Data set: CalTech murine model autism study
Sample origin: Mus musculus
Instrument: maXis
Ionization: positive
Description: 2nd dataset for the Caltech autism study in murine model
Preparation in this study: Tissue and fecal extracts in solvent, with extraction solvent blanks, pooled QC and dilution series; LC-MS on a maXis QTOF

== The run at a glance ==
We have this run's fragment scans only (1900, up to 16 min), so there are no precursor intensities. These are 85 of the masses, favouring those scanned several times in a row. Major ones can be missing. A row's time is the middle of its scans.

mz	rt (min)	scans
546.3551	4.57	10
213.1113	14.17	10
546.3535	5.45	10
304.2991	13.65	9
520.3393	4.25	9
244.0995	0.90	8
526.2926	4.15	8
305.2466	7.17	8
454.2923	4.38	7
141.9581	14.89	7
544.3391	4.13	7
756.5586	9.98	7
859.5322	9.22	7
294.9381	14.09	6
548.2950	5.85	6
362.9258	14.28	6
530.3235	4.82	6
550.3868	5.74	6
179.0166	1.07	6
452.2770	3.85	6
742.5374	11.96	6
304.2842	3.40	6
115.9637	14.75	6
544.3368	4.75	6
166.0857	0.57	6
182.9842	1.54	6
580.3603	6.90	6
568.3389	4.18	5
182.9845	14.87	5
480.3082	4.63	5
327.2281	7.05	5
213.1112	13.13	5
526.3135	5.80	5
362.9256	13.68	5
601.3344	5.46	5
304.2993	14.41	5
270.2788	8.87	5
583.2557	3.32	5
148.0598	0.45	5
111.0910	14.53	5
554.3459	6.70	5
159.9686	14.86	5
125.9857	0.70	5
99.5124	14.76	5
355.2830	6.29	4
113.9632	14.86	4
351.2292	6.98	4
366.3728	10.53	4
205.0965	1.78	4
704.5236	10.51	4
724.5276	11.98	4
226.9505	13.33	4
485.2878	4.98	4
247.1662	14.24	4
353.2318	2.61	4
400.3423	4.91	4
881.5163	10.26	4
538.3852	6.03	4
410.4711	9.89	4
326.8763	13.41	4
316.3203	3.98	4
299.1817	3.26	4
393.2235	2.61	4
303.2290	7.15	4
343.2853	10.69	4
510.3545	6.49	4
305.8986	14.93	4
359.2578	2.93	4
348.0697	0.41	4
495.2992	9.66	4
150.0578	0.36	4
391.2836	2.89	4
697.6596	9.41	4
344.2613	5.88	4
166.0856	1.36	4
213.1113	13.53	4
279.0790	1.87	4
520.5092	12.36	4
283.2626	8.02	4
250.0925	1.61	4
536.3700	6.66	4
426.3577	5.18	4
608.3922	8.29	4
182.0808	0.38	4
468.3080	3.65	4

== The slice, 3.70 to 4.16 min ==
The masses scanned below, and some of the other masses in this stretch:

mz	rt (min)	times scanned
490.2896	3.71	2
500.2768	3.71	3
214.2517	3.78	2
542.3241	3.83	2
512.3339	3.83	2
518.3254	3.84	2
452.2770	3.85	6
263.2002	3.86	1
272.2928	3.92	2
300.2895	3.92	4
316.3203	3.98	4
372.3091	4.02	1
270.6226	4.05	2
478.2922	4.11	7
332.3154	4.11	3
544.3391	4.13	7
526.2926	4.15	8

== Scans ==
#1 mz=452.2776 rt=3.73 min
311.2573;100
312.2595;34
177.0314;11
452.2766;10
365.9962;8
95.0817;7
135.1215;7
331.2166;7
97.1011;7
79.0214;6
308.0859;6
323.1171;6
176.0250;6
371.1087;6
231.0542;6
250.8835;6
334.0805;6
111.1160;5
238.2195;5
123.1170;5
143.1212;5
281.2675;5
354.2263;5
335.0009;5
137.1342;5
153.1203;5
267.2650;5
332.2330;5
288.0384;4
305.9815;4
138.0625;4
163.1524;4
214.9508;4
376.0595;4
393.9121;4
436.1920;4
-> Fragments are those of a lysophosphatidylethanolamine. Mass fits LPE 16:1, C21H42NO7P, as [M+H]+. Double-bond position and branching are not determined.
Peaks: 452.2766: C21H43NO7P+ precursor; 332.2330: C17H35NO3P+; 311.2573: C19H35O3+; 177.0314: C6H10O4P+; 123.1170: C9H15+; 111.1160: C8H15+; 97.1011: C7H13+

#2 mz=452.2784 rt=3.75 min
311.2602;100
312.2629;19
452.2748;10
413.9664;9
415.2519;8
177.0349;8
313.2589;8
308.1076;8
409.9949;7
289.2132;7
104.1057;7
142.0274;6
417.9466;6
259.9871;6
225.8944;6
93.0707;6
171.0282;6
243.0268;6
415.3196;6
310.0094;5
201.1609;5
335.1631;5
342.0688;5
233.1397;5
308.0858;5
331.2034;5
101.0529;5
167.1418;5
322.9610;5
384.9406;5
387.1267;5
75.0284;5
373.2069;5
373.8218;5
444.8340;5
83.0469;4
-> Level 3: LPE 16:1 | C21H42NO7P | [M+H]+. The chain is known only by its carbons and double bonds.
Peaks: 452.2748: C21H43NO7P+ precursor; 331.2034: C17H32O4P+; 167.1418: C11H19O+; 93.0707: C7H9+

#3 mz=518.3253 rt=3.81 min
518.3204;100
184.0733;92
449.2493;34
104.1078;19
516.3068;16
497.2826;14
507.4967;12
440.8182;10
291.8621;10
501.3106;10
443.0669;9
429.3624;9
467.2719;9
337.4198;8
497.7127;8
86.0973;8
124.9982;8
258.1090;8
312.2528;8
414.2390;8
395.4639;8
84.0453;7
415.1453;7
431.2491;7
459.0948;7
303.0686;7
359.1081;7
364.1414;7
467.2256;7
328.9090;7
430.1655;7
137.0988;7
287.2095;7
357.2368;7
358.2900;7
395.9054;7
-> Level 3: LPC 18:3 | C26H48NO7P | [M+H]+.
Peaks: 518.3204: C26H49NO7P+ precursor; 414.2390: C21H37NO5P+; 357.2368: C16H38O6P+; 312.2528: C18H34NO3+; 258.1090: C8H21NO6P+; 184.0733: C5H15NO4P+; 104.1078: C5H14NO+; 86.0973: C5H12N+; 84.0453: C4H6NO+

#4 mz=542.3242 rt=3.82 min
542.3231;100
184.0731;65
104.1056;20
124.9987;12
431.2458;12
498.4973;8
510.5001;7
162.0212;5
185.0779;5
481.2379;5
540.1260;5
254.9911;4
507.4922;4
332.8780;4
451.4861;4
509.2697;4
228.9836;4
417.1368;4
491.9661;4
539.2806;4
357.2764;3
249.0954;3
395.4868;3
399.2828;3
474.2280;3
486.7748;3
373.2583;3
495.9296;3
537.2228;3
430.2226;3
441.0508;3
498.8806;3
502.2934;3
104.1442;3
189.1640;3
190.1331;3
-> Lipid: LPC 20:5 (C28H48NO7P, [M+H]+).
Peaks: 542.3231: C28H49NO7P+ precursor; 502.2934: C25H45NO7P+ (loss of C3H4); 357.2764: C24H37O2+; 189.1640: C14H21+; 184.0731: C5H15NO4P+; 124.9987: C2H6O4P+; 104.1056: C5H14NO+

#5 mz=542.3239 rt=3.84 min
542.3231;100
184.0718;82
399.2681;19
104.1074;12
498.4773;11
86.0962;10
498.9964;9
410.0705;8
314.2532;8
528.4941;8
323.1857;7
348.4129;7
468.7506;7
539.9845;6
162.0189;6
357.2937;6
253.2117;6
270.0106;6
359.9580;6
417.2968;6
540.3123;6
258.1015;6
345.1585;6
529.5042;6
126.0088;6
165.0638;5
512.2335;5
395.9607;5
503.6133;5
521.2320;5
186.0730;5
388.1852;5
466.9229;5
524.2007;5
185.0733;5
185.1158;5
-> Level 3: LPC 20:5 | C28H48NO7P | [M+H]+.
Peaks: 542.3231: C28H49NO7P+ precursor; 417.2968: C26H41O4+; 388.1852: C18H31NO6P+; 185.1158: C10H17O3+; 184.0718: C5H15NO4P+; 104.1074: C5H14NO+; 86.0962: C5H12N+

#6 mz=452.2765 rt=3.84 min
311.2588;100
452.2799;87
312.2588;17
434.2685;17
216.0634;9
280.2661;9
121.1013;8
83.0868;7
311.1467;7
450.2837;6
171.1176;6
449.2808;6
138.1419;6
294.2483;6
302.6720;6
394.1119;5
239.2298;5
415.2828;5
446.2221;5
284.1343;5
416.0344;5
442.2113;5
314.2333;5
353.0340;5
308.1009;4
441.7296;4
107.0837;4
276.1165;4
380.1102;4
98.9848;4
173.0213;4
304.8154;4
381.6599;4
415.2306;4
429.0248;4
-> Level 3: LPE 16:1 | C21H42NO7P | [M+H]+. Double-bond position and branching are not determined.
Peaks: 452.2799: C21H43NO7P+ precursor; 434.2685: C21H41NO6P+ (loss of H2O); 314.2333: C17H32NO4+; 311.2588: C19H35O3+; 173.0213: C3H10O6P+; 171.1176: C13H15+; 121.1013: C9H13+; 98.9848: H4O4P+

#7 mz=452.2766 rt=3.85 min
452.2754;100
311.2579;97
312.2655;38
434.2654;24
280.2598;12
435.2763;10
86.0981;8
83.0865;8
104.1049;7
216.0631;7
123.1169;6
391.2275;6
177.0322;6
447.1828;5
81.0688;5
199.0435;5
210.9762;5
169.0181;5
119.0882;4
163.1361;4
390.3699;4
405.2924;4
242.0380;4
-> [M+H]+ of LPE 16:1, C21H42NO7P (rule-based lipid annotation). The chain is known only by its carbons and double bonds.
Peaks: 452.2754: C21H43NO7P+ precursor; 434.2654: C21H41NO6P+ (loss of H2O); 311.2579: C19H35O3+; 216.0631: C5H15NO6P+; 123.1169: C9H15+; 83.0865: C6H11+; 81.0688: C6H9+

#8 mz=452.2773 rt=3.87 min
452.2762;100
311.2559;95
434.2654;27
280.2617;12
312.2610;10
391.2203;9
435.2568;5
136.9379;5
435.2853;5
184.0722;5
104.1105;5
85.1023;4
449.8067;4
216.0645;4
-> lysophosphatidylethanolamine; LPE 16:1; C21H42NO7P; [M+H]+.
Peaks: 452.2762: C21H43NO7P+ precursor; 434.2654: C21H41NO6P+ (loss of H2O); 311.2559: C19H35O3+; 280.2617: C18H34NO+

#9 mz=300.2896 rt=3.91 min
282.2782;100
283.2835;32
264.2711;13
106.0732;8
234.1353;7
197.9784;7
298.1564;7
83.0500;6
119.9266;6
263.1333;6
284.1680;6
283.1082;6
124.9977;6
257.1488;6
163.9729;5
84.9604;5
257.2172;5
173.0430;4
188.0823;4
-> Likely formula C18H37NO2 ([M+H]+, ion C18H38NO2+).
Peaks: 282.2782: C18H36NO+ (loss of H2O); 83.0500: C5H7O+

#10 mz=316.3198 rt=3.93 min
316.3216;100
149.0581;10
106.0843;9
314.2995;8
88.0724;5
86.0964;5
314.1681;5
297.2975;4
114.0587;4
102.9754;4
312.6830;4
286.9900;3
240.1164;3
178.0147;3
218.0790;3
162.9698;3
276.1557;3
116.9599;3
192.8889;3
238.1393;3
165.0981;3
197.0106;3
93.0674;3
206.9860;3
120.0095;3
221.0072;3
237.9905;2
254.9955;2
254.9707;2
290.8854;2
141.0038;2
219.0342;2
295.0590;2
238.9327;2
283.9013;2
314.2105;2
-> Ion formula probably C19H42NO2+. This scan alone may not settle the call.

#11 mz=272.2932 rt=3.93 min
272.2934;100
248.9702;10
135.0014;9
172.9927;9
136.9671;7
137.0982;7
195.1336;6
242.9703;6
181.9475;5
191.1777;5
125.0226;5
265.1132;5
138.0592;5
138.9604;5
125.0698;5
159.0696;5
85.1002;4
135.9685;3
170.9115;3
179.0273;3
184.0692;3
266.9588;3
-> Ion formula C17H38NO+; adduct and structure open. May be an in-source fragment.

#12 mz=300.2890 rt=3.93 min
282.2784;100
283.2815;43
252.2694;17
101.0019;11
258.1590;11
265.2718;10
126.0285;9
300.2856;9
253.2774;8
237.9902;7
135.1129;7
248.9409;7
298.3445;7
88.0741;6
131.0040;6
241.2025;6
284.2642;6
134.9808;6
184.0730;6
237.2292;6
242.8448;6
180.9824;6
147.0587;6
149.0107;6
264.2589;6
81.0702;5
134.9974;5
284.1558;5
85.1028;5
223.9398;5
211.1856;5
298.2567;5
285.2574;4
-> Ion formula C18H38NO2+; adduct and structure open.
Peaks: 300.2856: C18H38NO2+ precursor; 282.2784: C18H36NO+ (loss of H2O); 252.2694: C17H34N+ (loss of CH4O2); 81.0702: C6H9+

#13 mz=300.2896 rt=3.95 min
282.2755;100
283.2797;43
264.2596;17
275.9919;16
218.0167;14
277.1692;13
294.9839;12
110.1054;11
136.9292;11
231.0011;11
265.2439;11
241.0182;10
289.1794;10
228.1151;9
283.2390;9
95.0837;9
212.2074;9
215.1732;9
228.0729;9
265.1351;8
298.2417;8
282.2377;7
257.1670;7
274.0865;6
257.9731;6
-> Ion formula C18H38NO2+; adduct and structure open. Some main peaks are unassigned, so the spectrum may be mixed.

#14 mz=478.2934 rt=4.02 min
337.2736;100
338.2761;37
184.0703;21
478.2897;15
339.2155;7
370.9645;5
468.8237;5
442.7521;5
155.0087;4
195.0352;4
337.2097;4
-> Ion formula C23H45NO7P+; adduct and structure open. Likely class: Glycerophospholipids.
Peaks: 478.2897: C23H45NO7P+ precursor; 337.2736: C21H37O3+

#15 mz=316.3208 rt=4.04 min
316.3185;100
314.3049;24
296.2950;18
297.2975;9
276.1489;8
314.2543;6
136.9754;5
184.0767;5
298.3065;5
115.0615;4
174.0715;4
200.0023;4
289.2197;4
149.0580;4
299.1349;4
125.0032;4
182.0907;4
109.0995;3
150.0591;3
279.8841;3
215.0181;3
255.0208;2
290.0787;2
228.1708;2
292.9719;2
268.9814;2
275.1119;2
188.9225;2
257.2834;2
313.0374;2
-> Ion formula C19H42NO2+; adduct and structure open.

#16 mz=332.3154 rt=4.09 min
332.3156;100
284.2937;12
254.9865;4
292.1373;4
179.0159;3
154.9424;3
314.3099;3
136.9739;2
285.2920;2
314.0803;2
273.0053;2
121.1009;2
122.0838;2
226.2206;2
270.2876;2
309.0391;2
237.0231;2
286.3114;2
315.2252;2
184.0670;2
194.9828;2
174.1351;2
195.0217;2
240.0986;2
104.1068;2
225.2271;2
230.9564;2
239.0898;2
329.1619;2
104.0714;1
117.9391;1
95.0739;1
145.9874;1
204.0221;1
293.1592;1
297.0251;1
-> Ion formula probably C19H42NO3+.

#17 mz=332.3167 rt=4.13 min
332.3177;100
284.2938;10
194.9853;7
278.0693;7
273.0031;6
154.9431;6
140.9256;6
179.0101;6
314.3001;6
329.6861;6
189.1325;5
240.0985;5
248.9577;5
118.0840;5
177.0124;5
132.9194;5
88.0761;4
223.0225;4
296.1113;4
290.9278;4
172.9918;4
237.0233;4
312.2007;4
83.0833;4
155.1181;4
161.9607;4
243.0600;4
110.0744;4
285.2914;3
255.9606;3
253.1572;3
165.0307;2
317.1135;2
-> Ion formula probably C19H42NO3+. This scan alone may not settle the call.

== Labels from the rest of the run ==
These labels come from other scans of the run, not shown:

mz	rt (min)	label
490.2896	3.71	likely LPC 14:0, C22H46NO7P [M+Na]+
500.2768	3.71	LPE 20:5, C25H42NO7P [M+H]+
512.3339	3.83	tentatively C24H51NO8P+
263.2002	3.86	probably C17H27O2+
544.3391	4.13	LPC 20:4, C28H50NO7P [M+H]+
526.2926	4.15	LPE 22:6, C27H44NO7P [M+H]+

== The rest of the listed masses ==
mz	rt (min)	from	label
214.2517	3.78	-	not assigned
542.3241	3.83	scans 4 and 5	LPC 20:5, C28H48NO7P [M+H]+
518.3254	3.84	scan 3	LPC 18:3, C26H48NO7P [M+H]+
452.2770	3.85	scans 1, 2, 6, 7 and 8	LPE 16:1, C21H42NO7P [M+H]+
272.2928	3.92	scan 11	probably C17H38NO+
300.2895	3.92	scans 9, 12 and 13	probably C18H37NO2 [M+H]+
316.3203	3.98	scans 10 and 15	tentatively C19H42NO2+
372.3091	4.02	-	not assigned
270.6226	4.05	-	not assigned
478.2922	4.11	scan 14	C23H45NO7P+
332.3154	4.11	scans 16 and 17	tentatively C19H42NO3+